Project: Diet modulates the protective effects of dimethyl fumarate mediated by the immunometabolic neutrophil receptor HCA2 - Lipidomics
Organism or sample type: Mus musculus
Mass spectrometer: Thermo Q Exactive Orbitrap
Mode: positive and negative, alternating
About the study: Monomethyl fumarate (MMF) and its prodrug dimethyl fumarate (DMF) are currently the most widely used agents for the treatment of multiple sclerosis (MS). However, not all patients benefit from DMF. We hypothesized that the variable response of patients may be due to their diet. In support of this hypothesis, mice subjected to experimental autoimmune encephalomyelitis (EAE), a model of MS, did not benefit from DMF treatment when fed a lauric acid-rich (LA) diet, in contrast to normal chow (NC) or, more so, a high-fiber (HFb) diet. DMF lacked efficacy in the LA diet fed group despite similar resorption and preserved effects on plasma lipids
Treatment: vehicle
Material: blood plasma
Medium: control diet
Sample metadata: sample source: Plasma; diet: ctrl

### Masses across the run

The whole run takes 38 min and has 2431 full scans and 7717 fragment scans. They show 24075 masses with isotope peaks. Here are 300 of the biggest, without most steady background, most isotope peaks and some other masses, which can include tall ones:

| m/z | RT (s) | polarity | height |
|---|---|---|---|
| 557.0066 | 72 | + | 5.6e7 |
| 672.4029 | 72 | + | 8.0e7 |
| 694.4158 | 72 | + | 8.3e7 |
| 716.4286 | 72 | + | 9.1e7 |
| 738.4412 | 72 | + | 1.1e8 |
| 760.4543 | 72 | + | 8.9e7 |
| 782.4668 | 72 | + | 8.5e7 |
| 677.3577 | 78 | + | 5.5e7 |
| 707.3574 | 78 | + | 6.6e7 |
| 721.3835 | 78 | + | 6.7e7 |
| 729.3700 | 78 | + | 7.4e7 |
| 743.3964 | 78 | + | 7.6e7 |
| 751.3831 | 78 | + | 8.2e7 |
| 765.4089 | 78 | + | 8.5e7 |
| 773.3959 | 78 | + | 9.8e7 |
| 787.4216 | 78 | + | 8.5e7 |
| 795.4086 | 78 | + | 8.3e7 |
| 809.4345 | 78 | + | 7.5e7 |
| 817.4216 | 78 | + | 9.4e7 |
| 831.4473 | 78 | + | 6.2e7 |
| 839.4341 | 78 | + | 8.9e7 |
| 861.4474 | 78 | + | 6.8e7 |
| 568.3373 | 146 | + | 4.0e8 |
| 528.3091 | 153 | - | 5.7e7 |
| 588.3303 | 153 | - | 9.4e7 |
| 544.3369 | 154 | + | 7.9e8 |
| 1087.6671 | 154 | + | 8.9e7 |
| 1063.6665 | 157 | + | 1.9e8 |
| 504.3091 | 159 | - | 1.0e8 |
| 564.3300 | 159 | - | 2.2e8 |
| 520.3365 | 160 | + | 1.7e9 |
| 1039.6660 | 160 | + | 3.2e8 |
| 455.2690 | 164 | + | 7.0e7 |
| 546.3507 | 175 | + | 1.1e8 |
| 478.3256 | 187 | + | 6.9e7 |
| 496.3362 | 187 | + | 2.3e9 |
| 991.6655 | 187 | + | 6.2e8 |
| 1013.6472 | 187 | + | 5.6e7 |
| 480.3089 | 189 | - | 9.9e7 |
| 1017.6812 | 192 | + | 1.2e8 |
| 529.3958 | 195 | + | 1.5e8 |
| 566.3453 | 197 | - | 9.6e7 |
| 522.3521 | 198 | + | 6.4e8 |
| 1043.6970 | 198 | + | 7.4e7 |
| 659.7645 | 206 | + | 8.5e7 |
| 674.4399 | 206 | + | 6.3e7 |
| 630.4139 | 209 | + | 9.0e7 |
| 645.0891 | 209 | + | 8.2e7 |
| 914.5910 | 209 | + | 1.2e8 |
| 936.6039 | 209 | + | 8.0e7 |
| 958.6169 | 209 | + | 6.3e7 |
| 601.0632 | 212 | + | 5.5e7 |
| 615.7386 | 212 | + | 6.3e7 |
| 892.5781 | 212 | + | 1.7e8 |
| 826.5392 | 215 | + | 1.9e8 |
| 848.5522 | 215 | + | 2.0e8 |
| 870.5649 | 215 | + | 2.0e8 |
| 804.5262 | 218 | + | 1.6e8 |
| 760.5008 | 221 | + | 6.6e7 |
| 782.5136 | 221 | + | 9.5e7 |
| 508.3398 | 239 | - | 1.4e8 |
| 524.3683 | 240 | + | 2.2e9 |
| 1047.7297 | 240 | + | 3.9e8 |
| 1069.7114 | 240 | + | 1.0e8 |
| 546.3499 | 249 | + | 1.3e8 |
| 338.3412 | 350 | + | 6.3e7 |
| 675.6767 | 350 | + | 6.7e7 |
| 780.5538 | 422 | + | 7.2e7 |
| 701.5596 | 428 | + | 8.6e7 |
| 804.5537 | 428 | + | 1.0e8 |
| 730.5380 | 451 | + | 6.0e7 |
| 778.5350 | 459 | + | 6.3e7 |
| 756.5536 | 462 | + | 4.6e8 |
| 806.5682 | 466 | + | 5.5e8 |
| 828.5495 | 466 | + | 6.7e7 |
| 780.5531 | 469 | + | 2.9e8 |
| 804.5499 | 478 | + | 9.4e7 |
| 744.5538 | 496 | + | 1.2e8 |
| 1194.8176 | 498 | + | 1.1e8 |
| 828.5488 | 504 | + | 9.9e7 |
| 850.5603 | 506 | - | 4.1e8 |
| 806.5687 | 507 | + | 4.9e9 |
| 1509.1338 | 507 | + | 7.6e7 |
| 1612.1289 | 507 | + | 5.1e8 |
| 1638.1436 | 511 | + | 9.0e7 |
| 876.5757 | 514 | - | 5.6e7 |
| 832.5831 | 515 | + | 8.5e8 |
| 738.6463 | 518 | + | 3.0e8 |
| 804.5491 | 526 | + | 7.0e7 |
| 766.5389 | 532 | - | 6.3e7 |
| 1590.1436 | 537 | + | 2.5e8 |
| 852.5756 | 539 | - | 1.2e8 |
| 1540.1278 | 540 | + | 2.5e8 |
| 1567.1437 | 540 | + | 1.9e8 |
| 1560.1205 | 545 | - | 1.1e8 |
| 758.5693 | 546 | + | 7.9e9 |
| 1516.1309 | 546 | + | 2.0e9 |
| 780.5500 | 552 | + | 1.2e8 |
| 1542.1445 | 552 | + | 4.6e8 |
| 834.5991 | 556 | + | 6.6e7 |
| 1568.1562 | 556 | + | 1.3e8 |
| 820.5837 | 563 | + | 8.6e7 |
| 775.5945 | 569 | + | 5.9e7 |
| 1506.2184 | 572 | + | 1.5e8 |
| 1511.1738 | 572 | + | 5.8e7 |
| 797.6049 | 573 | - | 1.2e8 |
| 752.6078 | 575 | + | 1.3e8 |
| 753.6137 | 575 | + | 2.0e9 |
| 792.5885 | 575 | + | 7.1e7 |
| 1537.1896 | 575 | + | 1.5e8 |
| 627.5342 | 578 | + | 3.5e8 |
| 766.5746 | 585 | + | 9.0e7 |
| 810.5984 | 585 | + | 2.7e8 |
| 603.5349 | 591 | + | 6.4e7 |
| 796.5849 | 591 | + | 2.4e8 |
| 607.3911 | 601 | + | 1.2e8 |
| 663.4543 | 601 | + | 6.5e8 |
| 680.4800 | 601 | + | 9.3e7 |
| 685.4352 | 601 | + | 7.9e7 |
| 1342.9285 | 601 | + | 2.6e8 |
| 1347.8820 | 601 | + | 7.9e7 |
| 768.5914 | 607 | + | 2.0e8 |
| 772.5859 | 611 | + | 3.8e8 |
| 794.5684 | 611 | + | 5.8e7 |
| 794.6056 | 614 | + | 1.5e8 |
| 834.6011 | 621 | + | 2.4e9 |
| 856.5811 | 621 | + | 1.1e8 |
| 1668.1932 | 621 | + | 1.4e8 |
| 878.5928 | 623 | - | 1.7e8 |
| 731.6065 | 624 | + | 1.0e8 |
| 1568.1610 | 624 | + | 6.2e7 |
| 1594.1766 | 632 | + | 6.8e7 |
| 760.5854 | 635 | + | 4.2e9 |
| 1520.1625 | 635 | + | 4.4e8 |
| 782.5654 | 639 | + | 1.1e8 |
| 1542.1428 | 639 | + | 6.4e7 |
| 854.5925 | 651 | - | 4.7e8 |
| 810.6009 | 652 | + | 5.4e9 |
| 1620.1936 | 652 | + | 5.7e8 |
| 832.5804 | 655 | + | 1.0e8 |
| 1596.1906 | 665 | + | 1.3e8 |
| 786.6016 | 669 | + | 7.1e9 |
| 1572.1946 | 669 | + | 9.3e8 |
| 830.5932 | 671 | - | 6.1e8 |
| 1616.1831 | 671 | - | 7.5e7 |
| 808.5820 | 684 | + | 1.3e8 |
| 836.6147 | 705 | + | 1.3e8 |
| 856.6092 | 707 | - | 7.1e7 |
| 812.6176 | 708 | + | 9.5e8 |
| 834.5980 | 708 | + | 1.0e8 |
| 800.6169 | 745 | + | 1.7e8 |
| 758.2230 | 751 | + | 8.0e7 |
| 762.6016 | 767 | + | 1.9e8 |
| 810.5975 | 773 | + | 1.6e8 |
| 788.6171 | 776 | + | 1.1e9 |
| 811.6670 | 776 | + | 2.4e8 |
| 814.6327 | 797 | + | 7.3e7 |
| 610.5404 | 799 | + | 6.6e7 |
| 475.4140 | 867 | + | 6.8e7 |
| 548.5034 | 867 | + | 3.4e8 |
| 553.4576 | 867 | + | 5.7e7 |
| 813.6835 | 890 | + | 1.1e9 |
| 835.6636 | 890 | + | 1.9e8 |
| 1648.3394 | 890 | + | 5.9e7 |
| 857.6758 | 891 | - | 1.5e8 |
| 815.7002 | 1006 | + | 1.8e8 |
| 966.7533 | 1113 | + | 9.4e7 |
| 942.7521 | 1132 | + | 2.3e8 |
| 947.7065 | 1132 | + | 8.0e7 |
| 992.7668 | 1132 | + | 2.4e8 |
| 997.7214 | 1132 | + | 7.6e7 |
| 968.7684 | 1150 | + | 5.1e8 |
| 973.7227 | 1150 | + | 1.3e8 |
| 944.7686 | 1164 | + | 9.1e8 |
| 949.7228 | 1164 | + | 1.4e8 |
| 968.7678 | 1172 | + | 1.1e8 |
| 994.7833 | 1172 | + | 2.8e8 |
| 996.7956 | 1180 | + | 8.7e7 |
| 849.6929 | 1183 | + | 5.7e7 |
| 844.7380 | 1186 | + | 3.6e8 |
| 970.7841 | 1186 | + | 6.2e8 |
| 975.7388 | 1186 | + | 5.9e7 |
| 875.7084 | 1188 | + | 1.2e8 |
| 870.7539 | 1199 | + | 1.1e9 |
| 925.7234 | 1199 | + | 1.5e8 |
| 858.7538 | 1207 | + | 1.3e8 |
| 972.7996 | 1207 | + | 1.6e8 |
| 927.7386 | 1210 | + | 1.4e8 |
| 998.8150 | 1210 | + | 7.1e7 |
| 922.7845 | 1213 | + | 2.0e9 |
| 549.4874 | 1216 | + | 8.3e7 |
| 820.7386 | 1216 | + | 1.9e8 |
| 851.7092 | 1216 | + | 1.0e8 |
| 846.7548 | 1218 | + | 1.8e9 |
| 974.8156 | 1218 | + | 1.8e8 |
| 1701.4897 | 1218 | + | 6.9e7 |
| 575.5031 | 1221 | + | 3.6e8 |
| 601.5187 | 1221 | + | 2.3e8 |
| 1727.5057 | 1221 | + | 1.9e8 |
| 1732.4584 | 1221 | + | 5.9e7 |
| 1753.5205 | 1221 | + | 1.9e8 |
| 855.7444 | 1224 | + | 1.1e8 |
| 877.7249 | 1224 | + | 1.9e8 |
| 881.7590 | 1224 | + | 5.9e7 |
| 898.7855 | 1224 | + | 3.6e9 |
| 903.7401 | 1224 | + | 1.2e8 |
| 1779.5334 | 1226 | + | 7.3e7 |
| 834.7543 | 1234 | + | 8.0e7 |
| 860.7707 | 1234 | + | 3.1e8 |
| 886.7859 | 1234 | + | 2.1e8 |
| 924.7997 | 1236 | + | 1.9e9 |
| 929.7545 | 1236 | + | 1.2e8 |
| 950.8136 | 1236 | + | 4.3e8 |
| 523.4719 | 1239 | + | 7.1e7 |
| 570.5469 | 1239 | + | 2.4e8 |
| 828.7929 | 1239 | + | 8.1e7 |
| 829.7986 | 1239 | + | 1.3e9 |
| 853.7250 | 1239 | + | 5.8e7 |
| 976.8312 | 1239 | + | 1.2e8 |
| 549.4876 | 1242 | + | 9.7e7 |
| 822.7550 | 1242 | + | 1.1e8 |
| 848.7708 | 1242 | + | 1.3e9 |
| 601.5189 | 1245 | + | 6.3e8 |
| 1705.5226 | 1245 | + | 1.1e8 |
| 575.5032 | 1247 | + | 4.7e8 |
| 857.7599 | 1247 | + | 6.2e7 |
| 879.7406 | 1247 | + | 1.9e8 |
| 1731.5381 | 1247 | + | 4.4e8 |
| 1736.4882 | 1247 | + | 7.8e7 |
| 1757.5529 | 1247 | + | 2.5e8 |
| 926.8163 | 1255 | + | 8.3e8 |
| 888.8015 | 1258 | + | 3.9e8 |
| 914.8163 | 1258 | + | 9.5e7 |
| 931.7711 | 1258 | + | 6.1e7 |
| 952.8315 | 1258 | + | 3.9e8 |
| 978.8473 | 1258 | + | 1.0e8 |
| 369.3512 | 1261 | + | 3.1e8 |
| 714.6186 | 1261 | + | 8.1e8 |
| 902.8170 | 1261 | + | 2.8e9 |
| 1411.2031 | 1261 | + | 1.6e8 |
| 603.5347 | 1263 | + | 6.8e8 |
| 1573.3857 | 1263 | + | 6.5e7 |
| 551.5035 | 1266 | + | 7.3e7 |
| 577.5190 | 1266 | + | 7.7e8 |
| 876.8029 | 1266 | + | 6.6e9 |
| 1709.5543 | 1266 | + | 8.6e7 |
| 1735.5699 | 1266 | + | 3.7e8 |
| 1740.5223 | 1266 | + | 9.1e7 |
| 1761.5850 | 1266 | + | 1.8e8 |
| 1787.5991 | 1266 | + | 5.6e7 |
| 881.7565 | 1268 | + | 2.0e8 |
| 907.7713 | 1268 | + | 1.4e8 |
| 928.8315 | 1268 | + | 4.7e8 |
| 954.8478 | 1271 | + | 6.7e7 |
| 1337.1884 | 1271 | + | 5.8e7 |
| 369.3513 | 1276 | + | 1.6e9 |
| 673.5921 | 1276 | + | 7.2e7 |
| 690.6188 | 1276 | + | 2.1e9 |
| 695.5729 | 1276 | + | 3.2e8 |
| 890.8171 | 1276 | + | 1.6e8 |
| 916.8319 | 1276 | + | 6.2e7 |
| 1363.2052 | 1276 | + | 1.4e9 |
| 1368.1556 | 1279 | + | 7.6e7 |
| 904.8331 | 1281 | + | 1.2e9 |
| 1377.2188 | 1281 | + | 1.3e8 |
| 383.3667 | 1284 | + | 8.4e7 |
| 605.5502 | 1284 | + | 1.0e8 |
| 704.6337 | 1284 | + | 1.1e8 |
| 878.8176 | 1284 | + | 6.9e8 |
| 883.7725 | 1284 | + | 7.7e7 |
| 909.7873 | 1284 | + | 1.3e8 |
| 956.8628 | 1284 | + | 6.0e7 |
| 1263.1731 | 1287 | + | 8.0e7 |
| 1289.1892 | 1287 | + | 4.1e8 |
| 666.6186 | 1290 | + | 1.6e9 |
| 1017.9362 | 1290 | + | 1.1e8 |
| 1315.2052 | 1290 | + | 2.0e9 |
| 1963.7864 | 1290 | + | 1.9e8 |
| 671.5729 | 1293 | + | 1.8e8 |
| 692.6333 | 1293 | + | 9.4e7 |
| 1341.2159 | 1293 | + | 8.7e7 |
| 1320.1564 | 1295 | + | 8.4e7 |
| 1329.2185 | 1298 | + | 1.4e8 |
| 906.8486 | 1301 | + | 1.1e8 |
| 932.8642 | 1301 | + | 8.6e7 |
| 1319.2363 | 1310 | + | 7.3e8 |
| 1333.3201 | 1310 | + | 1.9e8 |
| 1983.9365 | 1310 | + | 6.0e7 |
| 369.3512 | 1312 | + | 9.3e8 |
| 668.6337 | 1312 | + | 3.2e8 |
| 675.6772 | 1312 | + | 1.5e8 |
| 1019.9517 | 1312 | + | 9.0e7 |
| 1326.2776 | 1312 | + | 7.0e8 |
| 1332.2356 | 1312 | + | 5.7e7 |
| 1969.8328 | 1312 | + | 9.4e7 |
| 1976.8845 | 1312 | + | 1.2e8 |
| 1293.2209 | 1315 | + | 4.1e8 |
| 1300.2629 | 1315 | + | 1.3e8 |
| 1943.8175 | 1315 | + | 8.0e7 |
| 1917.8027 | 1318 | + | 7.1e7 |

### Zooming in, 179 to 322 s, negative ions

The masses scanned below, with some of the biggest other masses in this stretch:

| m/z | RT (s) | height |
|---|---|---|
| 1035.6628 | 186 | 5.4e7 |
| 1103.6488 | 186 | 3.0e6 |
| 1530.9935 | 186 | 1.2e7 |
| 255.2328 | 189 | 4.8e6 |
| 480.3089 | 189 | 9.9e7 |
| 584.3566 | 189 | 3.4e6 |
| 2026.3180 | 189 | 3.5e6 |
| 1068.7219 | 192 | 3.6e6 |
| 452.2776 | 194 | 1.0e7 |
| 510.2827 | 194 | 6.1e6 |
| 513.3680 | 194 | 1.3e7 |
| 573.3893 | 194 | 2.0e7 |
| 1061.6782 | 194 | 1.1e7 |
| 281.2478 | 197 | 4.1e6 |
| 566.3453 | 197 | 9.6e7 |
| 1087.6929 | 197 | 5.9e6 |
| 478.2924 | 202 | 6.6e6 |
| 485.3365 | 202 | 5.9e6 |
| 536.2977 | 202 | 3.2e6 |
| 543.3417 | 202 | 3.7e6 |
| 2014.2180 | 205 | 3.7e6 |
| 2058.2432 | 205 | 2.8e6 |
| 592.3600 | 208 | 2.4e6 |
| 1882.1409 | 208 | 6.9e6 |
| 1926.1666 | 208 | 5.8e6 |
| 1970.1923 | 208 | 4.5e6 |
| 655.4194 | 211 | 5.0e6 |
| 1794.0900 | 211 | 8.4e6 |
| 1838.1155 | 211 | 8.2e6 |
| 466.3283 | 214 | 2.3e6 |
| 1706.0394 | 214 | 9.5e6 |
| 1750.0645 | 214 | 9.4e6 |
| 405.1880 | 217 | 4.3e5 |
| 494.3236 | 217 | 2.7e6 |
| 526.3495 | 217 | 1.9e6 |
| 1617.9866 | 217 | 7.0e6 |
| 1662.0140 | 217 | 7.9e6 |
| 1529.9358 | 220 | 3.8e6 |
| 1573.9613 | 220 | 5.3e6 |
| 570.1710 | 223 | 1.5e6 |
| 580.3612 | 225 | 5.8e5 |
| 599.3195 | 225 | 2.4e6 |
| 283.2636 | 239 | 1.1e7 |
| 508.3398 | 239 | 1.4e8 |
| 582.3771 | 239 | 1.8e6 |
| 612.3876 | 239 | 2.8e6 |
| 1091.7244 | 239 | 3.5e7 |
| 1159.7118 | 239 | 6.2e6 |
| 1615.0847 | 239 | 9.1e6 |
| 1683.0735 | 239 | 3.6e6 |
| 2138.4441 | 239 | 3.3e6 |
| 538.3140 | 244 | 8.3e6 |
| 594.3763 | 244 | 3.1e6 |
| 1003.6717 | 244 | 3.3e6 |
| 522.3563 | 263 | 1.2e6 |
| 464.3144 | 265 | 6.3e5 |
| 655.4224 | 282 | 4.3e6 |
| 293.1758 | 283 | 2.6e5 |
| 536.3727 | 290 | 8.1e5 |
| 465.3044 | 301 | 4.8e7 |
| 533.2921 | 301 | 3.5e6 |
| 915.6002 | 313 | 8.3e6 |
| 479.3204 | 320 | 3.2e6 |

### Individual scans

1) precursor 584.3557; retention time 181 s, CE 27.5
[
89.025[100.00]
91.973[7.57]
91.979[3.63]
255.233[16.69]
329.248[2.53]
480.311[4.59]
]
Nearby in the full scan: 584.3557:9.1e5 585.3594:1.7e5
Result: Ion formula C27H55NO10P-; adduct and structure open. This ion alone may not settle the call. (p = 0.96).
Peak formulas, by exact mass: m/z 89.025 C3H5O3- | m/z 255.233 C16H31O2- | m/z 480.311 C23H47NO7P-

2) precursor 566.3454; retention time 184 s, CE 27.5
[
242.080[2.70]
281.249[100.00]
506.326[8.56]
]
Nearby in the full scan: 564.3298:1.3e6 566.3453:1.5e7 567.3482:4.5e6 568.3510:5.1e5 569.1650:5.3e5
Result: C27H53NO9P-; most likely C26H52NO7P as [M+HCOO]-. No structure assigned. (p = 0.98).
Peak formulas, by exact mass: m/z 281.249 C18H33O2- | m/z 506.326 C25H49NO7P- (C2H4O2 lost)

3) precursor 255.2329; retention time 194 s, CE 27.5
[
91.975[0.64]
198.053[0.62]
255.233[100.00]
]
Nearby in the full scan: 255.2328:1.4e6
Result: This mass peaks at the same time as that of scan 1, which has this ion among its fragments, so it may be a piece formed before the scan. Going by this scan only: Ion formula C16H31O2-; adduct and structure open. Possibly formed in the source.

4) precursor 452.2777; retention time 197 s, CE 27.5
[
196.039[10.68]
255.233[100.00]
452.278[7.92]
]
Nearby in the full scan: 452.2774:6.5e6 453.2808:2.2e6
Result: LPE 16:0, C21H44NO7P, [M-H]-; lysophosphatidylethanolamine by its class-specific fragments.
Peak formulas, by exact mass: m/z 196.039 C5H11NO5P- | m/z 255.233 C16H31O2- | m/z 452.278 C21H43NO7P- (precursor)

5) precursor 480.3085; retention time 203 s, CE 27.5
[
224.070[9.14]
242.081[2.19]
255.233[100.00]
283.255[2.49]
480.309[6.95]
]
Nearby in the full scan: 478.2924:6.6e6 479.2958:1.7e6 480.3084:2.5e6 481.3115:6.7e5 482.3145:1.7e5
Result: Ion formula C23H47NO7P-; adduct and structure open. (p = 1.00).
Peak formulas, by exact mass: m/z 224.070 C7H15NO5P- | m/z 255.233 C16H31O2- | m/z 480.309 C23H47NO7P- (precursor)

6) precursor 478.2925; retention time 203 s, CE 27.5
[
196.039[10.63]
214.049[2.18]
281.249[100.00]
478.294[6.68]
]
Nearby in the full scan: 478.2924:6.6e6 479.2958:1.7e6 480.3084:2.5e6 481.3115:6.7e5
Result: LPE 18:1, C23H46NO7P, [M-H]-; lysophosphatidylethanolamine by its class-specific fragments.
Peak formulas, by exact mass: m/z 196.039 C5H11NO5P- | m/z 281.249 C18H33O2- | m/z 478.294 C23H45NO7P- (precursor)

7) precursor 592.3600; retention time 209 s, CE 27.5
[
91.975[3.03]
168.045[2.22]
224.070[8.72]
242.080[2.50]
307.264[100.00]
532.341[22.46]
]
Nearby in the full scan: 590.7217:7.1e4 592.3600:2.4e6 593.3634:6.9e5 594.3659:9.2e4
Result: LPC 20:2, C28H54NO7P, [M+HCOO]-; lysophosphatidylcholine by its class-specific fragments.
Peak formulas, by exact mass: m/z 224.070 C7H15NO5P- | m/z 307.264 C20H35O2- | m/z 532.341 C27H51NO7P- (C2H4O2 lost)

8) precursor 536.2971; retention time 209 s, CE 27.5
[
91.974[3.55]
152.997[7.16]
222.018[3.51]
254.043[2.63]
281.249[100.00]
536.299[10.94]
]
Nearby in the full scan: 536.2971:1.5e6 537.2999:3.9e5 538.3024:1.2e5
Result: Tentatively CCCCCCCCC=CCCCCCCCC(=O)OCC(O)COP(=O)(O)OCC(N)C(=O)OC or a related isomer (C25H48NO9P, [M-H]-). (p = 0.50).
Chance of each structure for C25H48NO9P [M-H]-: CCCCCCCCC=CCCCCCCCC(=O)OCC(O)COP(=O)(O)OCC(N)C(=O)OC, p=35% | CCCCCCCCC=CCCCCCCCC(=O)OC(COC)COP(=O)(O)OCC(N)C(=O)O, p=8% | CCCCCCCCC=CCCCCCCCC(=O)OCC(COC)OP(=O)(O)OCC(N)C(=O)O, p=7% | CCCCCCCCC=CCCCCCCCC(=O)OCC(COP(=O)(O)OCC(N)C(=O)O)OC, p=5% | not listed, p=45%
Peak formulas, by exact mass: m/z 152.997 C3H6O5P- | m/z 281.249 C18H33O2- | m/z 536.299 C25H47NO9P- (precursor)

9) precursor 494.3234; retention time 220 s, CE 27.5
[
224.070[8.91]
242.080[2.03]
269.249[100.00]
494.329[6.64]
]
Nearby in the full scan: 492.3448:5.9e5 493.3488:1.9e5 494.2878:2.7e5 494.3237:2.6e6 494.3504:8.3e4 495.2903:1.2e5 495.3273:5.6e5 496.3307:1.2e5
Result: C24H49NO7P-; most likely C24H50NO7P as [M-H]-. No structure assigned. (p = 0.91).
Peak formulas, by exact mass: m/z 224.070 C7H15NO5P- | m/z 269.249 C17H33O2- | m/z 494.329 C24H49NO7P- (precursor)

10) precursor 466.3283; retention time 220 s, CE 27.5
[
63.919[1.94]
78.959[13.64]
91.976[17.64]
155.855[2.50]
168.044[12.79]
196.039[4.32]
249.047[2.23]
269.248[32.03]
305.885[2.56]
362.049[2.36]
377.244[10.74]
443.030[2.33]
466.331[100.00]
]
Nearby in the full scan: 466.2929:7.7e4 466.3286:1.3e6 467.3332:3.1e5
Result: C23H49NO6P-; most likely C23H50NO6P as [M-H]-. No structure assigned. (p = 0.92).
Peak formulas, by exact mass: m/z 78.959 O3P- | m/z 168.044 C4H11NO4P- | m/z 196.039 C5H11NO5P- | m/z 269.248 C17H33O2- | m/z 377.244 C19H38O5P- (C4H11NO lost) | m/z 466.331 C23H49NO6P- (precursor)

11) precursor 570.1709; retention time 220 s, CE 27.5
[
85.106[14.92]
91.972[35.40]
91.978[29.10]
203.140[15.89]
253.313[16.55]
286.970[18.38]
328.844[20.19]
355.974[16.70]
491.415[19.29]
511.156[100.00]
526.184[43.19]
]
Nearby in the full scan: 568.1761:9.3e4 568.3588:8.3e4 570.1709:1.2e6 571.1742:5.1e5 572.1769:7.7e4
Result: Best ion formula, uncertain: C31H28N3O6S-.

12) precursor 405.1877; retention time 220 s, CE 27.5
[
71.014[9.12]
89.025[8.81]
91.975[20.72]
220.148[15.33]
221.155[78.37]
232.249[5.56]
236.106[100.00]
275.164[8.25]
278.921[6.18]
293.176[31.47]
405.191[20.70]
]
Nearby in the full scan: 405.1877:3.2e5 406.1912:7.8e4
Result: By mass alone: 89.025 C3H5O3-, 71.014 C3H3O2-.

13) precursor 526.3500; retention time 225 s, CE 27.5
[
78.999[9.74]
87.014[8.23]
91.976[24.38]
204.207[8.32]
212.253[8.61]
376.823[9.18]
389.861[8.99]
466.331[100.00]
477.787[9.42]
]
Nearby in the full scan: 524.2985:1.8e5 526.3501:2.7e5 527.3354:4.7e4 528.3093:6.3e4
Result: C25H53NO8P-; most likely C24H52NO6P as [M+HCOO]-. No structure assigned. This scan alone may not settle the call. (p = 0.91).
Peak formulas, by exact mass: m/z 466.331 C23H49NO6P- (C2H4O2 lost)

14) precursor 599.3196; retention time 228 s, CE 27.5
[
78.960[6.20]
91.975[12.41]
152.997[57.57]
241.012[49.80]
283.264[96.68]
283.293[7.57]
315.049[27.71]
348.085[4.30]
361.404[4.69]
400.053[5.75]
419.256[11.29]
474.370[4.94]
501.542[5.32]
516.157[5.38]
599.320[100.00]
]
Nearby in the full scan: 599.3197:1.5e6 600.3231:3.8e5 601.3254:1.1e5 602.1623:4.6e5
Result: Level 3: LPI 18:0 | C27H53O12P | [M-H]-.
Peak formulas, by exact mass: m/z 78.960 O3P- | m/z 152.997 C3H6O5P- | m/z 241.012 C6H10O8P- | m/z 283.264 C18H35O2- | m/z 315.049 C9H16O10P- | m/z 419.256 C21H40O6P- | m/z 599.320 C27H52O12P- (precursor)

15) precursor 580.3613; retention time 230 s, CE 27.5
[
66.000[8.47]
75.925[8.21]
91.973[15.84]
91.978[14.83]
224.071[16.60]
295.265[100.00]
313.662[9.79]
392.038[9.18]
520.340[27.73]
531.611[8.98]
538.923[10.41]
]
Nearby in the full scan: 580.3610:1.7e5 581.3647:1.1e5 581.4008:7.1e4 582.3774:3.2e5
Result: [M+HCOO]- of LPC 19:1, C27H54NO7P (rule-based lipid annotation).
Peak formulas, by exact mass: m/z 66.000 C3NO- | m/z 295.265 C19H35O2- | m/z 520.340 C26H51NO7P- (C2H4O2 lost)

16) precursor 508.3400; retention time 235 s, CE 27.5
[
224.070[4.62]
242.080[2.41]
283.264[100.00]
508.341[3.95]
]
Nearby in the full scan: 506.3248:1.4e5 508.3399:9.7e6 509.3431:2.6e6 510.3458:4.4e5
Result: C25H51NO7P-; most likely C25H52NO7P as [M-H]-. No structure assigned. (p = 0.99).
Chance of each structure for C25H52NO7P [M-H]-: CCCCCCCCCCCCCCCCCC(=O)OCC(O)COP(=O)(O)OCCN(C)C, p=47% | not listed, p=53%
Peak formulas, by exact mass: m/z 224.070 C7H15NO5P- | m/z 283.264 C18H35O2- | m/z 508.341 C25H51NO7P- (precursor)

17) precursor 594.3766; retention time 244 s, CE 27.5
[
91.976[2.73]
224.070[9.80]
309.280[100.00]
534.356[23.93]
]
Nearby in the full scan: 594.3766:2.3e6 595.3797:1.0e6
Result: LPC 20:1, C28H56NO7P, [M+HCOO]-; lysophosphatidylcholine by its class-specific fragments. The chain is known only by its carbons and double bonds.
Peak formulas, by exact mass: m/z 224.070 C7H15NO5P- | m/z 309.280 C20H37O2- | m/z 534.356 C27H53NO7P- (C2H4O2 lost)

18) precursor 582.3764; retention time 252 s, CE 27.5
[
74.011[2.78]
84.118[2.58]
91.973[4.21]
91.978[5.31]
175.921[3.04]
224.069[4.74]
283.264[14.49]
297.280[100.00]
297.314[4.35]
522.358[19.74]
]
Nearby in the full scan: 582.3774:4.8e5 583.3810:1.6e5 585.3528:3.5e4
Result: [M+HCOO]- of LPC 19:0, C27H56NO7P (rule-based lipid annotation).
Peak formulas, by exact mass: m/z 224.069 C7H15NO5P- | m/z 283.264 C18H35O2- | m/z 297.280 C19H37O2- | m/z 522.358 C26H53NO7P- (C2H4O2 lost)

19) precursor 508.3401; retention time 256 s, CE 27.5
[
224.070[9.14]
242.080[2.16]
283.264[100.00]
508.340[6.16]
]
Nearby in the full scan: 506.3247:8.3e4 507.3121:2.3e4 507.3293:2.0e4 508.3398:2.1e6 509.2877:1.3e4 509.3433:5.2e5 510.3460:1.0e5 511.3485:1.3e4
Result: Ion formula C25H51NO7P-; adduct and structure open. (p = 1.00).
Peak formulas, by exact mass: m/z 224.070 C7H15NO5P- | m/z 283.264 C18H35O2- | m/z 508.340 C25H51NO7P- (precursor)

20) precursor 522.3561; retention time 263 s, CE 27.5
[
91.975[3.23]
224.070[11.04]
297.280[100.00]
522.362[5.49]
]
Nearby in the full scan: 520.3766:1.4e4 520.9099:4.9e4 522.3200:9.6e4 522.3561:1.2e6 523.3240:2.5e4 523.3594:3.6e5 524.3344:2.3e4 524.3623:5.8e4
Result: Ion formula C26H53NO7P-; adduct and structure open. (p = 0.99).
Peak formulas, by exact mass: m/z 224.070 C7H15NO5P- | m/z 297.280 C19H37O2- | m/z 522.362 C26H53NO7P- (precursor)

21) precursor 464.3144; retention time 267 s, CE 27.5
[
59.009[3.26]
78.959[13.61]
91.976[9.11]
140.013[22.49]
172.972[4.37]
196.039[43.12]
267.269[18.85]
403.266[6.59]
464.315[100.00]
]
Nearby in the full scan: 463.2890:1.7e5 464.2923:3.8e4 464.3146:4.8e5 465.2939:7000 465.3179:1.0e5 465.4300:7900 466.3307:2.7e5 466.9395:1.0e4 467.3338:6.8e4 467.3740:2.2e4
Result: Ion formula C23H47NO6P-; adduct and structure open. (p = 1.00).
Peak formulas, by exact mass: m/z 78.959 O3P- | m/z 140.013 C2H7NO4P- | m/z 196.039 C5H11NO5P- | m/z 267.269 C18H35O- | m/z 403.266 C21H40O5P- (C2H7NO lost) | m/z 464.315 C23H47NO6P- (precursor)

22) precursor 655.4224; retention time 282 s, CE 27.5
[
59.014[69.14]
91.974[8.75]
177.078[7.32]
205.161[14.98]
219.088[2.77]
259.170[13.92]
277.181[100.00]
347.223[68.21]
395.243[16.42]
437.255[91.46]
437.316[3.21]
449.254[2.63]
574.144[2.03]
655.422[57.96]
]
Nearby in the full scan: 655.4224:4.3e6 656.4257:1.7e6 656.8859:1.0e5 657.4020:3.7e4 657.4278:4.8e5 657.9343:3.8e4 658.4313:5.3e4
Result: C39H59O8-; most likely C39H60O8 as [M-H]-. No structure assigned. (p = 0.97).
Chance of each structure for C39H60O8 [M-H]-: CC(C)(C)c1cc(CCC(=O)OCC(CO)(CO)COC(=O)CCc2cc(C(C)(C)C)c(O)c(C(C)(C)C)c2)cc(C(C)(C)C)c1O, p=58% | not listed, p=42%
Peak formulas, by exact mass: m/z 59.014 C2H3O2- | m/z 177.078 C7H13O5- | m/z 205.161 C14H21O- | m/z 259.170 C17H23O2- | m/z 277.181 C17H25O3- | m/z 347.223 C21H31O4- | m/z 395.243 C22H35O6- | m/z 437.255 C24H37O7- | m/z 655.422 C39H59O8- (precursor)

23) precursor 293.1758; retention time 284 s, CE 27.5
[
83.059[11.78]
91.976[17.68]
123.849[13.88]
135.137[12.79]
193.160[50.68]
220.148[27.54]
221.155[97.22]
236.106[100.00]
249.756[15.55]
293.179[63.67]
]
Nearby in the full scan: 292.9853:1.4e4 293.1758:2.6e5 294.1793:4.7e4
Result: C17H25O4-; most likely C17H26O4 as [M-H]-. No structure assigned. (p = 0.93).
Peak formulas, by exact mass: m/z 193.160 C13H21O- | m/z 221.155 C14H21O2- (C3H4O2 lost) | m/z 293.179 C17H25O4- (precursor)

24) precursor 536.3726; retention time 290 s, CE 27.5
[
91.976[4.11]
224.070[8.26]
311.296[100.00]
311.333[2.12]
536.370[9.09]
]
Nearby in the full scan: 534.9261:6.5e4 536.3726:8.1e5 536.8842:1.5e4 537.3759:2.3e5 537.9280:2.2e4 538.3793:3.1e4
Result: Ion formula C27H55NO7P-; adduct and structure open. (p = 0.97). Likely class: Glycerophospholipids.
Peak formulas, by exact mass: m/z 224.070 C7H15NO5P- | m/z 311.296 C20H39O2- | m/z 536.370 C27H55NO7P- (precursor)

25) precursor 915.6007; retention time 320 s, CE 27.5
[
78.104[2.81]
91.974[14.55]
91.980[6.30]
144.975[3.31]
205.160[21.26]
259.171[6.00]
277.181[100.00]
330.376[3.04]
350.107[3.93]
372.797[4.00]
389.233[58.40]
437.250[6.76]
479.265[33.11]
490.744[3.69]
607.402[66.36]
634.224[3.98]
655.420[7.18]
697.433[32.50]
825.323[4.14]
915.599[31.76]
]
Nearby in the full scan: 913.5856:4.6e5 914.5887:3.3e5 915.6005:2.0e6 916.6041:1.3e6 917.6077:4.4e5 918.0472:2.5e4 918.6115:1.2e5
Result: C56H83O10-; most likely C56H84O10 as [M-H]-. No structure assigned. (p = 0.96).
Chance of each structure for C56H84O10 [M-H]-: CC(C)(C)c1cc(CCC(=O)OCC(CO)(COC(=O)CCc2cc(C(C)(C)C)c(O)c(C(C)(C)C)c2)COC(=O)CCc2cc(C(C)(C)C)c(O)c(C(C)(C)C)c2)cc(C(C)(C)C)c1O, p=56% | not listed, p=44%
Peak formulas, by exact mass: m/z 205.160 C14H21O- | m/z 259.171 C17H23O2- | m/z 277.181 C17H25O3- | m/z 389.233 C23H33O5- | m/z 437.250 C31H33O2- | m/z 479.265 C26H39O8- | m/z 607.402 C38H55O6- | m/z 655.420 C39H59O8- | m/z 697.433 C41H61O9- | m/z 915.599 C56H83O10- (precursor)

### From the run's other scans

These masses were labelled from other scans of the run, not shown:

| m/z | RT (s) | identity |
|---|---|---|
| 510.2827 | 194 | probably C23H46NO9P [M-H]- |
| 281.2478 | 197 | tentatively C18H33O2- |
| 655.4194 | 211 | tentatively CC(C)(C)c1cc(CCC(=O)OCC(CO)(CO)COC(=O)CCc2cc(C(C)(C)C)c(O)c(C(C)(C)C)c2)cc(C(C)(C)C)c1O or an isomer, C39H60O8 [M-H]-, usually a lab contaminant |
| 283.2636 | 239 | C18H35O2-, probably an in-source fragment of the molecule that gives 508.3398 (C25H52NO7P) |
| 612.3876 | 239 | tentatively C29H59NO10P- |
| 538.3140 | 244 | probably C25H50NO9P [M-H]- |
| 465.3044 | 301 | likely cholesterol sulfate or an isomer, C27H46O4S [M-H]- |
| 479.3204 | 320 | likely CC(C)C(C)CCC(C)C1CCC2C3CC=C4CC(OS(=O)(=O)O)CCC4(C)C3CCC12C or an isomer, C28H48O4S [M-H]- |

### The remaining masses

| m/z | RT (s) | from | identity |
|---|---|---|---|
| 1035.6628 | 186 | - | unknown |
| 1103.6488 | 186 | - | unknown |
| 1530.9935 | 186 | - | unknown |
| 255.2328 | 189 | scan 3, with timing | C16H31O2-, probably an in-source fragment of the molecule that gives 480.3089 (C23H47NO7P-) |
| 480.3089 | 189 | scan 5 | C23H47NO7P- |
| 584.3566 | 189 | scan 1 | probably C27H55NO10P- |
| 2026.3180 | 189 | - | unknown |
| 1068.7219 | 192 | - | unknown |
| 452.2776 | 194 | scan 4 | LPE 16:0, C21H44NO7P [M-H]- |
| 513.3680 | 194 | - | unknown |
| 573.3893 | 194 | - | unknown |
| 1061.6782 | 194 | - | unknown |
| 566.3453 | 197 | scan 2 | probably C26H52NO7P [M+HCOO]- |
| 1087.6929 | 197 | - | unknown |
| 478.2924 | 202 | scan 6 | LPE 18:1, C23H46NO7P [M-H]- |
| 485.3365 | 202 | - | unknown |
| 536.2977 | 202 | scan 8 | tentatively CCCCCCCCC=CCCCCCCCC(=O)OCC(O)COP(=O)(O)OCC(N)C(=O)OC or an isomer, C25H48NO9P [M-H]- |
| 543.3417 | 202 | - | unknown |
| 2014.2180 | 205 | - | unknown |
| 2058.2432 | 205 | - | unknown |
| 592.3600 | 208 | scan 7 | LPC 20:2, C28H54NO7P [M+HCOO]- |
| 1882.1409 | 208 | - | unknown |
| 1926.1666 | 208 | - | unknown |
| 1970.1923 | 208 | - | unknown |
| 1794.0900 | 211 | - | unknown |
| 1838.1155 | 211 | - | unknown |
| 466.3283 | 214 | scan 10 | probably C23H50NO6P [M-H]- |
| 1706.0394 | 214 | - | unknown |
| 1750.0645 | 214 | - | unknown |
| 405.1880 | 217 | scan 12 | unknown |
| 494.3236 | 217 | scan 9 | probably C24H50NO7P [M-H]- |
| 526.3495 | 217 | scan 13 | probably C24H52NO6P [M+HCOO]- |
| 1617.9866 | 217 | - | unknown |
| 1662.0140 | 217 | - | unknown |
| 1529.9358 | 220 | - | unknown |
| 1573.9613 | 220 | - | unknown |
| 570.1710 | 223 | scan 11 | tentatively C31H28N3O6S- |
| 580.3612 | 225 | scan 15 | LPC 19:1, C27H54NO7P [M+HCOO]- |
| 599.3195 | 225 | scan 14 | LPI 18:0, C27H53O12P [M-H]- |
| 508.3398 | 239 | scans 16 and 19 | probably C25H52NO7P [M-H]- |
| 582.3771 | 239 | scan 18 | LPC 19:0, C27H56NO7P [M+HCOO]- |
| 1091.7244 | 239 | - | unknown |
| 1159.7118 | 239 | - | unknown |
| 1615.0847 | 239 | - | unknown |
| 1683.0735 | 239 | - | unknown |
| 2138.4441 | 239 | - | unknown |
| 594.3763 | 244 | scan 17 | LPC 20:1, C28H56NO7P [M+HCOO]- |
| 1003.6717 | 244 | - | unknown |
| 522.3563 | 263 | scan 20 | C26H53NO7P- |
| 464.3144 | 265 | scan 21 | C23H47NO6P- |
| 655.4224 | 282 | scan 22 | probably C39H60O8 [M-H]- |
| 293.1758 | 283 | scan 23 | probably C17H26O4 [M-H]- |
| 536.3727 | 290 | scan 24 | C27H55NO7P- |
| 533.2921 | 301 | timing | probably [M-H+HCOONa]- of the molecule that gives 465.3044 (likely cholesterol sulfate or an isomer) |
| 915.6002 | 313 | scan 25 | probably C56H84O10 [M-H]- |

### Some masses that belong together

- At 239 s, 2 masses probably come from one molecule, C25H52NO7P: 508.3398 [M-H]- and 283.2636 fragment.
- At 301 s, 2 masses probably come from one molecule, likely cholesterol sulfate or an isomer (C27H46O4S): 465.3044 [M-H]- and 533.2921 [M-H+HCOONa]-.